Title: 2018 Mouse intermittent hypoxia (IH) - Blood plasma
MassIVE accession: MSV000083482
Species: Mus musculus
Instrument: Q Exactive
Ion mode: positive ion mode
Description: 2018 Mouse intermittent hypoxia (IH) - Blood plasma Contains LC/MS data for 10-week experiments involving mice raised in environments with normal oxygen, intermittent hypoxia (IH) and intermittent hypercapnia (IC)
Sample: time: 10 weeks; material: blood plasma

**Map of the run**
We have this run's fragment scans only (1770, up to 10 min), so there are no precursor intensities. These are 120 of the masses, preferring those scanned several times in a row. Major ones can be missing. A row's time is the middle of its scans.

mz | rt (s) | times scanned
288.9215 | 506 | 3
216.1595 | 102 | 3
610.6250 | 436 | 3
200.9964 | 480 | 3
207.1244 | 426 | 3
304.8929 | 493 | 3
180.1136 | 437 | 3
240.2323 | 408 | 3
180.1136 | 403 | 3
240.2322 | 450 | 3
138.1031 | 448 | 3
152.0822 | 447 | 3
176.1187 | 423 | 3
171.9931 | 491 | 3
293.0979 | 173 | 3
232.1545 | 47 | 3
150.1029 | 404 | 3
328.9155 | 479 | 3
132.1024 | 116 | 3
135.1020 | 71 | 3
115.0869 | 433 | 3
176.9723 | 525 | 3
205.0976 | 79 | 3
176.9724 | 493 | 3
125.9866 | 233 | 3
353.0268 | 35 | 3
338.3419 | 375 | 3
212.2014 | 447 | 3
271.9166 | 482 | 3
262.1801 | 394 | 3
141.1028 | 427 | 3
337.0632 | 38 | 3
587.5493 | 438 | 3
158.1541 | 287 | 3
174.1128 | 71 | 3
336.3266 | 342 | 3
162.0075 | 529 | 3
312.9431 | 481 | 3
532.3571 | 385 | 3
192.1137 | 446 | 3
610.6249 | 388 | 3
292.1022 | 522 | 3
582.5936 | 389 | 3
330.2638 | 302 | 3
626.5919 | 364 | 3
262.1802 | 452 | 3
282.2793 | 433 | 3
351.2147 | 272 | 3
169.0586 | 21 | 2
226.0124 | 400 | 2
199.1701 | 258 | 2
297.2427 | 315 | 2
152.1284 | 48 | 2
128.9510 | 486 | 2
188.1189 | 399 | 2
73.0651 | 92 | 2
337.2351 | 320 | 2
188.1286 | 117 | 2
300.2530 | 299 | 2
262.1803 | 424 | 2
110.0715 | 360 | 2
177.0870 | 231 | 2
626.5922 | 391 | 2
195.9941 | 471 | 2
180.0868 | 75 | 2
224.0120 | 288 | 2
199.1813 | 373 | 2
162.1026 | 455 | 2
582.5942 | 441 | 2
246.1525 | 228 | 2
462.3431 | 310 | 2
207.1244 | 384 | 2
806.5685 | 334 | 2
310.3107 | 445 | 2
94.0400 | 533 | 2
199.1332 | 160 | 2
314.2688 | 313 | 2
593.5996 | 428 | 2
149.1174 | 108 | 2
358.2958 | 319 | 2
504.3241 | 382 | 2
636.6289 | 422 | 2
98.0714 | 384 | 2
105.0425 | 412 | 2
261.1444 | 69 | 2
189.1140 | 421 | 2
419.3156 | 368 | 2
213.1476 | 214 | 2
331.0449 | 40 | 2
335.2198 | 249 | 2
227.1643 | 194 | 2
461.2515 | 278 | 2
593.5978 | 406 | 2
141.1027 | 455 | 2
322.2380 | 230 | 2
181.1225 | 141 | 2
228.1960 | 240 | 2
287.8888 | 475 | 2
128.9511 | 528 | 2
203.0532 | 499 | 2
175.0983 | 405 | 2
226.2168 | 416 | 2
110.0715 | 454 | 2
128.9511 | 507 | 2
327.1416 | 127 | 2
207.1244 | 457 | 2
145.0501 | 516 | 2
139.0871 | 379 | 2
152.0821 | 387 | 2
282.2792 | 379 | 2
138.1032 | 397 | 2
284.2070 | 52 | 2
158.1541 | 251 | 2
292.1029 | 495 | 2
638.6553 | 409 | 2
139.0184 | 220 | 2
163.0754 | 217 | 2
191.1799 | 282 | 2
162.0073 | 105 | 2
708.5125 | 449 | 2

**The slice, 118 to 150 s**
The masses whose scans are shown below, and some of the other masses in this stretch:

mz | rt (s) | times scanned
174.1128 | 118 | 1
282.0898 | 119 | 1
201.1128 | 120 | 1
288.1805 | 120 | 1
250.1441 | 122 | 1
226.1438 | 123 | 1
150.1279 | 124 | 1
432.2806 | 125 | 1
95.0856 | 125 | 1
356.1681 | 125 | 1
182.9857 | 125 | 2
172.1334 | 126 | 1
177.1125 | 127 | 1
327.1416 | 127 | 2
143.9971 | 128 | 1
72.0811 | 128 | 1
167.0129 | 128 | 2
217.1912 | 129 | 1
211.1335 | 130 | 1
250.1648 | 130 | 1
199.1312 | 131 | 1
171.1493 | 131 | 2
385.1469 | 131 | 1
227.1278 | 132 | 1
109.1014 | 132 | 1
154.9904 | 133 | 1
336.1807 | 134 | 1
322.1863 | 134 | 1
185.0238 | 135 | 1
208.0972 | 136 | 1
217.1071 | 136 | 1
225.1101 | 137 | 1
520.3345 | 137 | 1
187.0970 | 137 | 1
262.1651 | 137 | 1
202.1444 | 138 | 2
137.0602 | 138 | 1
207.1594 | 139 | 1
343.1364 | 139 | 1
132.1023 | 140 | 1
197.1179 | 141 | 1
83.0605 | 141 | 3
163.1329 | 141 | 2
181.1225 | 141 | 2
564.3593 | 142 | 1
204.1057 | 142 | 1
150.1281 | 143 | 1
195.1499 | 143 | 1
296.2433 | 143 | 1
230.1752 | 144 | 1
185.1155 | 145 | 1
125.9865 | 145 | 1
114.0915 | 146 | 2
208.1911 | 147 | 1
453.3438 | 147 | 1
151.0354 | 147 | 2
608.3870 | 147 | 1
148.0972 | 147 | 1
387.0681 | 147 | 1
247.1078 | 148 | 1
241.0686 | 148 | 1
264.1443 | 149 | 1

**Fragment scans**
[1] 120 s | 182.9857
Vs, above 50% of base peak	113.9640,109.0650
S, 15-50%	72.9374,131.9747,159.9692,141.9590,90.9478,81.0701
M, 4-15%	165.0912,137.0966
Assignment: Reads as inorganic or metal-containing ion. This scan alone may not settle the call.

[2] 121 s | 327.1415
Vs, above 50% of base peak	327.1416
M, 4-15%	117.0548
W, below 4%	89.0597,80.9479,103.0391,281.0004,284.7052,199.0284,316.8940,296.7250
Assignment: Fragments with one fitting formula: 117.0548 C5H9O3+, 103.0391 C4H7O3+, 89.0597 C4H9O2+. Often a marker: 89.0597 (polyethylene glycol unit); isomers are possible. No formula scored well. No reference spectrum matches.

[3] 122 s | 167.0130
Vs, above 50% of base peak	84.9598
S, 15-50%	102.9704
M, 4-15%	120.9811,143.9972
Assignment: Reads as inorganic or metal-containing ion.

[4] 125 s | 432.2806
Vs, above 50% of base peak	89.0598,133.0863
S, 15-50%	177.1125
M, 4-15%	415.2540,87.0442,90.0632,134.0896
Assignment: Likely Nonaethylene glycol, OCCOCCOCCOCCOCCOCCOCCOCCOCCO (C18H38O10, [M+NH4]+). Class: Organooxygen compounds.
Peak assignments:
- 415.2540 = C18H39O10+ loss of NH3
- 177.1125 = C8H17O4+
- 133.0863 = C6H13O3+
- 89.0598 = C4H9O2+
- 87.0442 = C4H7O2+
Structure candidates for C18H38O10 [M+NH4]+, most likely first:
- Nonaethylene glycol, OCCOCCOCCOCCOCCOCCOCCOCCOCCO: 88%
- not listed: 12%

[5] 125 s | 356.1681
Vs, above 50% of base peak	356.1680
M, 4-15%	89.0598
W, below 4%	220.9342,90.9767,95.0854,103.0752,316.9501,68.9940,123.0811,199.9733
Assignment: Fragments with one fitting formula: 123.0811 C8H11O+, 95.0854 C7H11+, 89.0598 C4H9O2+. Often a marker: 89.0598 (polyethylene glycol unit); isomers are possible. No formula scored well. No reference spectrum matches.

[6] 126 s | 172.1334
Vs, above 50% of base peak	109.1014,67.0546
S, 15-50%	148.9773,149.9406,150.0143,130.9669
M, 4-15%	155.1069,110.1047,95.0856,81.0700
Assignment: Likely formula C9H14O2 ([M+NH4]+, ion C9H18NO2+).
Peak assignments:
- 155.1069 = C9H15O2+ loss of NH3
- 109.1014 = C8H13+ loss of CH5NO2
- 95.0856 = C7H11+ loss of C2H7NO2
- 81.0700 = C6H9+ loss of C3H9NO2
- 67.0546 = C5H7+

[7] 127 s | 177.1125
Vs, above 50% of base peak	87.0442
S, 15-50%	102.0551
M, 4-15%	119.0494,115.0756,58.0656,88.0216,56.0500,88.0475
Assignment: Likely formula C8H16O4 ([M+H]+, ion C8H17O4+).
Peak assignments:
- 115.0756 = C6H11O2+ loss of C2H6O2
- 87.0442 = C4H7O2+ loss of C4H10O2
Structure candidates for C8H16O4 [M+H]+, most likely first:
- 2-(2-ethoxyethoxy)ethyl acetate, CCOCCOCCOC(C)=O: 14%
- not listed: 86%

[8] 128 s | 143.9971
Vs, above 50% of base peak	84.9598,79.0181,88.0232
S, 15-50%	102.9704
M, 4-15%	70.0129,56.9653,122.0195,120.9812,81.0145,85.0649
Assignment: Fragments with one fitting formula: 79.0181 C5H3O+. No formula scored well. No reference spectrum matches.

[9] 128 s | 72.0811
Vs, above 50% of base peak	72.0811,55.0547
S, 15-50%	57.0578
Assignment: Ion formula C4H10N+; adduct and structure open.
Peak assignments:
- 72.0811 = precursor
- 55.0547 = C4H7+ loss of NH3

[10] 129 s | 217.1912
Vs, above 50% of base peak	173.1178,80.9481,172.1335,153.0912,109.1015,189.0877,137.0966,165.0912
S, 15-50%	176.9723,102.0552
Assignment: Possibly a dimer of the ion at 109.1015. Neutral losses: C2H7N to 172.1335. Fragments with one fitting formula: 172.1335 C9H18NO2+, 109.1015 C8H13+, 102.0552 C4H8NO2+. No formula scored well. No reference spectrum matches.

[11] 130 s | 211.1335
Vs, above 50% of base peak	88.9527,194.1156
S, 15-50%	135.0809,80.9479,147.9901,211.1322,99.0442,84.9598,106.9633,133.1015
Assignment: Ion formula C12H19O3+; adduct and structure open.

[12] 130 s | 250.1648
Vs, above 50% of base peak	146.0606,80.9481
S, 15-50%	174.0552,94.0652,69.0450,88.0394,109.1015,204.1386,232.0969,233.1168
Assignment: Fragments with one fitting formula: 88.0394 C3H6NO2+, 69.0450 C3H5N2+. No formula scored well. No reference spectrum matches.

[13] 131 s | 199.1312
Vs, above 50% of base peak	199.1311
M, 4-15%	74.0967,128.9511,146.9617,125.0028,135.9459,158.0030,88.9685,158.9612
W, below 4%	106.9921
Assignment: Fragments with one fitting formula: 74.0967 C4H12N+. No formula scored well. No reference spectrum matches.

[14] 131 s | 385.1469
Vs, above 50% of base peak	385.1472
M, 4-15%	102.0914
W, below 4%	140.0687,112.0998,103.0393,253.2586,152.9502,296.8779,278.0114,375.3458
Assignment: Fragments with one fitting formula: 103.0393 C4H7O3+, 102.0914 C5H12NO+. No formula scored well. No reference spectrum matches.

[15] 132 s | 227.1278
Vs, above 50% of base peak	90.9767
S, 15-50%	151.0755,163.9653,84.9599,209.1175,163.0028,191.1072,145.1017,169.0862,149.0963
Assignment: Likely formula C12H18O4 ([M+H]+, ion C12H19O4+).
Peak assignments:
- 209.1175 = C12H17O3+ loss of H2O
- 191.1072 = C12H15O2+ loss of 2 H2O
- 169.0862 = C9H13O3+ loss of C3H6O
- 151.0755 = C9H11O2+ loss of C3H8O2
- 149.0963 = C10H13O+ loss of C2H6O3
- 145.1017 = C11H13+
Structure candidates for C12H18O4 [M+H]+, most likely first:
- dodecane-2,5,8,11-tetrone, CC(=O)CCC(=O)CCC(=O)CCC(C)=O: 21%
- not listed: 79%

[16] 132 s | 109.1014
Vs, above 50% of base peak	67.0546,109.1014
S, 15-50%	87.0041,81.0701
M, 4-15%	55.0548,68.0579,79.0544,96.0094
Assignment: Ion formula C8H13+; adduct and structure open.
Peak assignments:
- 109.1014 = precursor
- 81.0701 = C6H9+ loss of C2H4
- 79.0544 = C6H7+ loss of C2H6
- 67.0546 = C5H7+ loss of C3H6
- 55.0548 = C4H7+ loss of C4H6

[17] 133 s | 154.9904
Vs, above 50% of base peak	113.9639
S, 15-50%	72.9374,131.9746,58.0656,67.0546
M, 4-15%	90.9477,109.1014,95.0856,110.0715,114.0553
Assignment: Likely iron adduct ion: FeC4H7N2O+.

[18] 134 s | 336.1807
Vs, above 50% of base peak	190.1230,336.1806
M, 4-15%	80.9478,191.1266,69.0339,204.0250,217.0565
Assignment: Neutral losses: C6H10O4 to 190.1230. Ranked ion formulas (unconfirmed): C18H26NO5+ 0.55. Assuming C18H26NO5+: peaks explained: 190.1230 C12H16NO+, 69.0339 C4H5O+. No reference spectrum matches.

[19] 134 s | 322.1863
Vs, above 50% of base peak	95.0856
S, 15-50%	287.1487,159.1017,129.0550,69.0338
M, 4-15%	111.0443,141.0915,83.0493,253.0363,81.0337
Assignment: Likely formula C14H24O7 ([M+NH4]+, ion C14H28NO7+).
Peak assignments:
- 287.1487 = C14H23O6+ loss of H2O + NH3
- 159.1017 = C8H15O3+
- 141.0915 = C8H13O2+
- 129.0550 = C6H9O3+
- 111.0443 = C6H7O2+
- 95.0856 = C7H11+
- 83.0493 = C5H7O+
- 81.0337 = C5H5O+
- 69.0338 = C4H5O+

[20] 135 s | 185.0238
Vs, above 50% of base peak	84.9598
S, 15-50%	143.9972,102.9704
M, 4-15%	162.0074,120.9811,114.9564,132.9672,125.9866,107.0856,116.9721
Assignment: Reads as inorganic or metal-containing ion. This scan alone may not settle the call.

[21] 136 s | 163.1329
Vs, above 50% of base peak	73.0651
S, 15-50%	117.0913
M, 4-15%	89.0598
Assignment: Likely Diethylene glycol diethyl ether, CCOCCOCCOCC (C8H18O3, [M+H]+). Class: Organooxygen compounds.
Peak assignments:
- 117.0913 = C6H13O2+ loss of C2H6O
- 89.0598 = C4H9O2+ loss of C4H10O
- 73.0651 = C4H9O+ loss of C4H10O2
Structure candidates for C8H18O3 [M+H]+, most likely first:
- Diethylene glycol diethyl ether, CCOCCOCCOCC: 79%
- not listed: 21%

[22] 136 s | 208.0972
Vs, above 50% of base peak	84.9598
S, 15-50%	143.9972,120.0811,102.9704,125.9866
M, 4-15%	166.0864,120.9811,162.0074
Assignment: Best structure, with high confidence: N-acetylphenylalanine, CC(=O)NC(Cc1ccccc1)C(=O)O (C11H13NO3, [M+H]+). Some main peaks are unassigned, so the spectrum may be mixed.

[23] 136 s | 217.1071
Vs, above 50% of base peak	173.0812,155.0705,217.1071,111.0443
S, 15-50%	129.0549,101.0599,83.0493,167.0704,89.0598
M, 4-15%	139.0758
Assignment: Tentatively Lactone G (AA-DEG), O=C1CCCCC(=O)OCCOCCO1 (C10H16O5, [M+H]+).
Peak assignments:
- 217.1071 = precursor
- 173.0812 = C8H13O4+ loss of C2H4O
- 167.0704 = C9H11O3+
- 155.0705 = C8H11O3+ loss of C2H6O2
- 139.0758 = C8H11O2+ loss of C2H6O3
- 129.0549 = C6H9O3+ loss of C4H8O2
- 111.0443 = C6H7O2+
- 101.0599 = C5H9O2+
- 89.0598 = C4H9O2+
- 83.0493 = C5H7O+
Structure candidates for C10H16O5 [M+H]+, most likely first:
- Lactone G (AA-DEG), O=C1CCCCC(=O)OCCOCCO1: 61%
- not listed: 39%

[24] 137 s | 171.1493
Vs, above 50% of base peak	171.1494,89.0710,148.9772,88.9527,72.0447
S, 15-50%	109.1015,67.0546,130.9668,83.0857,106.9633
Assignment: Ion formula C9H19N2O+; adduct and structure open.

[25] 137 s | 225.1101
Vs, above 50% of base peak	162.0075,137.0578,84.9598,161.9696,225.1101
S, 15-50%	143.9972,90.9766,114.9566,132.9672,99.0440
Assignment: Tentative composition C10H18NaO4+. The call may need more than this one scan. Some main peaks are unassigned, so the spectrum may be mixed.

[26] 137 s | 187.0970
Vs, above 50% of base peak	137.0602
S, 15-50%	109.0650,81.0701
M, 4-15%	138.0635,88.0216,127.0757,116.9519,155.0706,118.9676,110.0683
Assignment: Likely formula C9H14O4 ([M+H]+, ion C9H15O4+).
Peak assignments:
- 155.0706 = C8H11O3+ loss of CH4O
- 137.0602 = C8H9O2+
- 127.0757 = C7H11O2+ loss of C2H4O2
- 109.0650 = C7H9O+ loss of C2H6O3
- 81.0701 = C6H9+

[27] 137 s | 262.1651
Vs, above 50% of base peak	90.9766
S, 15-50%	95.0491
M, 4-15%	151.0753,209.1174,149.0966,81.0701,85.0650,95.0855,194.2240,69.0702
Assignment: Tentative composition C12H24NO5+. The call may need more than this one scan. Some main peaks are unassigned, so the spectrum may be mixed.

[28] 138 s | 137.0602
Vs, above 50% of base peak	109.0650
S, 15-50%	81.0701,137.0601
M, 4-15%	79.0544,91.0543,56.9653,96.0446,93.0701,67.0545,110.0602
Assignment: Ion formula C8H9O2+; adduct and structure open.
Peak assignments:
- 137.0601 = precursor
- 109.0650 = C7H9O+ loss of CO
- 93.0701 = C7H9+ loss of CO2
- 91.0543 = C7H7+ loss of CH2O2
- 81.0701 = C6H9+ loss of C2O2
- 79.0544 = C6H7+ loss of C2H2O2
- 67.0545 = C5H7+ loss of C3H2O2

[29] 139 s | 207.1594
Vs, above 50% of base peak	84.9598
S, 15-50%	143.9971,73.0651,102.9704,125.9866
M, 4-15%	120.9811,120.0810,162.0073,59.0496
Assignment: Likely formula C10H22O4 ([M+H]+, ion C10H23O4+). Some main peaks are unassigned, so the spectrum may be mixed.

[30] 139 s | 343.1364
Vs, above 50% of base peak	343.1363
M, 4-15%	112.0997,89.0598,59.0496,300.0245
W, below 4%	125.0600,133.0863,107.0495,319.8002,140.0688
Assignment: Fragments with one fitting formula: 133.0863 C6H13O3+, 125.0600 C7H9O2+, 107.0495 C7H7O+, 89.0598 C4H9O2+, 59.0496 C3H7O+. Often a marker: 133.0863 (polyethylene glycol unit), 89.0598 (polyethylene glycol unit); isomers are possible. No formula scored well. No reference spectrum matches.

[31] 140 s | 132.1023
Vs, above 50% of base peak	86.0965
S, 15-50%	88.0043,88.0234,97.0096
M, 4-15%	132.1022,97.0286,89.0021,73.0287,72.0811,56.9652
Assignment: [M+H]+ of C6H13NO2; a weak lead is Leucine, CC(C)CC(N)C(=O)O or something close to it. Class: Carboxylic acids and derivatives.
Peak assignments:
- 132.1022 = precursor
- 86.0965 = C5H12N+ loss of CH2O2
- 73.0287 = C3H5O2+ loss of C3H9N
- 72.0811 = C4H10N+ loss of C2H4O2

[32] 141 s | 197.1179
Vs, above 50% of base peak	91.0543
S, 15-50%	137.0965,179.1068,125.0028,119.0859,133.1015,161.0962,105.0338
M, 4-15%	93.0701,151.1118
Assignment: Ion formula C11H17O3+; adduct and structure open.
Peak assignments:
- 179.1068 = C11H15O2+ loss of H2O
- 161.0962 = C11H13O+ loss of 2 H2O
- 151.1118 = C10H15O+ loss of CH2O2
- 137.0965 = C9H13O+ loss of C2H4O2
- 133.1015 = C10H13+ loss of CH2O2 + H2O
- 119.0859 = C9H11+ loss of C2H6O3
- 105.0338 = C7H5O+
- 93.0701 = C7H9+
- 91.0543 = C7H7+

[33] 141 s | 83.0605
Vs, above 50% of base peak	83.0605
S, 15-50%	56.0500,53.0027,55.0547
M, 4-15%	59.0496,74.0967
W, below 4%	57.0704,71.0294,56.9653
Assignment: Likely formula C4H6N2 ([M+H]+, ion C4H7N2+).

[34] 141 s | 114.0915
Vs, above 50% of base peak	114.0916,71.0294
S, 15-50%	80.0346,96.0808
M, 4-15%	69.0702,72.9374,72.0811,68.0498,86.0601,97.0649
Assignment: Likely formula C6H11NO ([M+H]+, ion C6H12NO+).

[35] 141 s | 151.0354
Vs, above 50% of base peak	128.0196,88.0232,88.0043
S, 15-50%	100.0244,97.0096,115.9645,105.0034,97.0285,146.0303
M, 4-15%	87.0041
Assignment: Fragments with one fitting formula: 97.0285 C5H5O2+. No formula scored well. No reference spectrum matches.

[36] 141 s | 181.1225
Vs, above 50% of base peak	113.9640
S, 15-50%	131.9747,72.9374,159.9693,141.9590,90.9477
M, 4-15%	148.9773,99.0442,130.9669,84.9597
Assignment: Ion formula C11H17O2+; adduct and structure open. This scan alone may not settle the call. Some main peaks are unassigned, so the spectrum may be mixed.

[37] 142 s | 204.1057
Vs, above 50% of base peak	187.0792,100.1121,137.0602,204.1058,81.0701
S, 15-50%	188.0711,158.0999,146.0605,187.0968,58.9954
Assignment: Likely formula C9H17NO2S ([M+H]+, ion C9H18NO2S+). Class: Carboxylic acids and derivatives.
Peak assignments:
- 204.1058 = precursor
- 187.0792 = C9H15O2S+ loss of NH3
- 158.0999 = C8H16NS+ loss of CH2O2
- 100.1121 = C6H14N+
- 81.0701 = C6H9+
- 58.9954 = C2H3S+
Structure candidates for C9H17NO2S [M+H]+, most likely first:
- 2-pentyl-1,3-thiazolidine-4-carboxylic acid, CCCCCC1NC(C(=O)O)CS1: 26%
- 2-pentan-2-yl-1,3-thiazolidine-4-carboxylic acid, CCCC(C)C1NC(C(=O)O)CS1: 14%
- not listed: 60%

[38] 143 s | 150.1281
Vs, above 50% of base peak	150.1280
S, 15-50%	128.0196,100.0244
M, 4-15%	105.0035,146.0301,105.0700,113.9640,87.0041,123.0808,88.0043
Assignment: Tentative composition C10H16N+.

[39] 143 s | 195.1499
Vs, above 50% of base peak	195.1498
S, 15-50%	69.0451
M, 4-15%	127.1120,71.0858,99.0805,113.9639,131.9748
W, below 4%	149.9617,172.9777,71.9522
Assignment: Tentative composition C11H19N2O+. Class: Azoles.
Peak assignments:
- 195.1498 = precursor
- 127.1120 = C8H15O+ loss of C3H4N2
- 99.0805 = C6H11O+ loss of C5H8N2
- 71.0858 = C5H11+
- 69.0451 = C3H5N2+

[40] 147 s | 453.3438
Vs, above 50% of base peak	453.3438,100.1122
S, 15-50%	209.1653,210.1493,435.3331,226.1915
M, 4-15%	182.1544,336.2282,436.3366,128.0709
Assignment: Ion formula C24H45N4O4+; adduct and structure open.
Peak assignments:
- 453.3438 = precursor
- 435.3331 = C24H43N4O3+ loss of H2O
- 336.2282 = C18H30N3O3+
- 226.1915 = C12H24N3O+
- 210.1493 = C12H20NO2+
- 209.1653 = C12H21N2O+
- 182.1544 = C11H20NO+
- 128.0709 = C6H10NO2+
- 100.1122 = C6H14N+

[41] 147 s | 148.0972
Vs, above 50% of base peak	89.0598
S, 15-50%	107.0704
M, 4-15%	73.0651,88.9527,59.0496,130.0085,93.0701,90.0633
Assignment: Ion formula C6H14NO3+; adduct and structure open.
Peak assignments:
- 107.0704 = C4H11O3+ loss of C2H3N
- 89.0598 = C4H9O2+ loss of C2H5NO
- 73.0651 = C4H9O+ loss of C2H5NO2
- 59.0496 = C3H7O+ loss of C3H7NO2

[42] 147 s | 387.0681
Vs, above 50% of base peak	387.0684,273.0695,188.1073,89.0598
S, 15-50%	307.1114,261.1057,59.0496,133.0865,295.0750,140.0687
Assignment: Neutral losses: SO3 to 307.1114. Ranked ion formulas (unconfirmed): C15H19N2O6S2+ 0.73. Top candidate: [M+H]+ of C15H18N2O6S2. Assuming C15H19N2O6S2+: fragment formulas: 307.1114 C15H19N2O3S+, 295.0750 C13H15N2O4S+, 273.0695 C14H13N2O2S+, 261.1057 C14H17N2OS+, 188.1073 C12H14NO+, 133.0865 C6H13O3+, 89.0598 C4H9O2+, 59.0496 C3H7O+. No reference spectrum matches.

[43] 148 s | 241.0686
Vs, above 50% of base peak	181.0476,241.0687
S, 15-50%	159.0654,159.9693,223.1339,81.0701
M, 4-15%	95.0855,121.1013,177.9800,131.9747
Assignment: Ion formula C9H14NaO6+; adduct and structure open.
Peak assignments:
- 241.0687 = precursor
- 181.0476 = C7H10NaO4+ loss of C2H4O2
- 159.0654 = C7H11O4+ loss of C2H3NaO2
- 95.0855 = C7H11+
- 81.0701 = C6H9+
Structure candidates for C9H14O6 [M+Na]+, most likely first:
- triacetin, CC(=O)OCC(COC(C)=O)OC(C)=O: 36%
- not listed: 64%

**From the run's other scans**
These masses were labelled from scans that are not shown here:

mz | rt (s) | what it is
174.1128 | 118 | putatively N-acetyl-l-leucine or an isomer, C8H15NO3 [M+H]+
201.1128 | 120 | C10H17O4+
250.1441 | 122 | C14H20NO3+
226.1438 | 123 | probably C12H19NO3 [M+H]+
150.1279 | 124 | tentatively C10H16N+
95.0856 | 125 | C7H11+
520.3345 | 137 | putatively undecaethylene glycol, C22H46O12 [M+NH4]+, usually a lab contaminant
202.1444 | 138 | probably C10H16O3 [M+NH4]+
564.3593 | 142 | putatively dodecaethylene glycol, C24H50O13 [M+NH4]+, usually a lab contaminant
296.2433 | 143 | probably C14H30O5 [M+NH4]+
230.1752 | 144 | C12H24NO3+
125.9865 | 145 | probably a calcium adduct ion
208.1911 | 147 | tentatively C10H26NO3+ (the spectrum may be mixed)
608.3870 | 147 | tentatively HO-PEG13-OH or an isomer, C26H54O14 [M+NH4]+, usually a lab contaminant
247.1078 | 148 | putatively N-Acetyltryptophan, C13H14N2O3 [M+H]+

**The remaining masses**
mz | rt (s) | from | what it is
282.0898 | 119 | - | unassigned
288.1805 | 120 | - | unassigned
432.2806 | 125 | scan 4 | likely Nonaethylene glycol, C18H38O10 [M+NH4]+, usually a lab contaminant
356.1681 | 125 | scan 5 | unassigned
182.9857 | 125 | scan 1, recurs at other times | probably an inorganic or metal-containing ion (perhaps background, or a peak's tail)
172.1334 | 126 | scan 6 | probably C9H14O2 [M+NH4]+
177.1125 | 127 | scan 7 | probably C8H16O4 [M+H]+
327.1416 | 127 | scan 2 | unassigned
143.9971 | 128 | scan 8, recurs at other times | unassigned (perhaps background, or a peak's tail)
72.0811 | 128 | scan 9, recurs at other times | C4H10N+ (perhaps background, or a peak's tail)
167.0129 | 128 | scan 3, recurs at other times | probably an inorganic or metal-containing ion (perhaps background, or a peak's tail)
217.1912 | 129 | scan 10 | unassigned
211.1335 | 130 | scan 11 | probably C12H19O3+
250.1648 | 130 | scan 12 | unassigned
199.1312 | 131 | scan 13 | unassigned
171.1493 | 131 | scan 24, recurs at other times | probably C9H19N2O+ (perhaps background, or a peak's tail)
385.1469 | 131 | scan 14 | unassigned
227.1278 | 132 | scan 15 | probably C12H18O4 [M+H]+
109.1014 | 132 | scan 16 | C8H13+
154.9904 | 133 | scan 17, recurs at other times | probably an iron adduct ion (perhaps background, or a peak's tail)
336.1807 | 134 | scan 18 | unassigned
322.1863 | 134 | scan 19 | probably C14H24O7 [M+NH4]+
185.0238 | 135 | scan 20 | probably an inorganic or metal-containing ion
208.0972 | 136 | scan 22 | likely N-acetylphenylalanine, C11H13NO3 [M+H]+ (the spectrum may be mixed)
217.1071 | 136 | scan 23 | tentatively Lactone G (AA-DEG), C10H16O5 [M+H]+, usually a lab contaminant
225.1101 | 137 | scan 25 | tentatively C10H18NaO4+ (the spectrum may be mixed)
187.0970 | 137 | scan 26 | probably C9H14O4 [M+H]+
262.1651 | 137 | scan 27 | tentatively C12H24NO5+ (the spectrum may be mixed)
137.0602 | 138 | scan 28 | C8H9O2+
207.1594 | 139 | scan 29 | probably C10H22O4 [M+H]+ (the spectrum may be mixed)
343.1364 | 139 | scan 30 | unassigned
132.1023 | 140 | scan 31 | tentatively Leucine or an isomer, C6H13NO2 [M+H]+
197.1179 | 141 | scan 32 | C11H17O3+
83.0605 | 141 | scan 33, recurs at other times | probably C4H6N2 [M+H]+ (perhaps background, or a peak's tail)
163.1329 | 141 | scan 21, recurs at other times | likely Diethylene glycol diethyl ether, C8H18O3 [M+H]+, usually a lab contaminant (perhaps background, or a peak's tail)
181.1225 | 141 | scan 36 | probably C11H17O2+ (the spectrum may be mixed)
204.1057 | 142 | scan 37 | probably C9H17NO2S [M+H]+
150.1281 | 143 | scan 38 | tentatively C10H16N+
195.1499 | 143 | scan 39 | tentatively C11H19N2O+
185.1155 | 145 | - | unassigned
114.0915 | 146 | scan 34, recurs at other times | probably C6H11NO [M+H]+ (perhaps background, or a peak's tail)
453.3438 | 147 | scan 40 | C24H45N4O4+
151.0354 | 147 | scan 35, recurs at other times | unassigned (perhaps background, or a peak's tail)
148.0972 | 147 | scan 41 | C6H14NO3+
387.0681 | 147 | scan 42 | unassigned
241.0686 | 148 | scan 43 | C9H14NaO6+
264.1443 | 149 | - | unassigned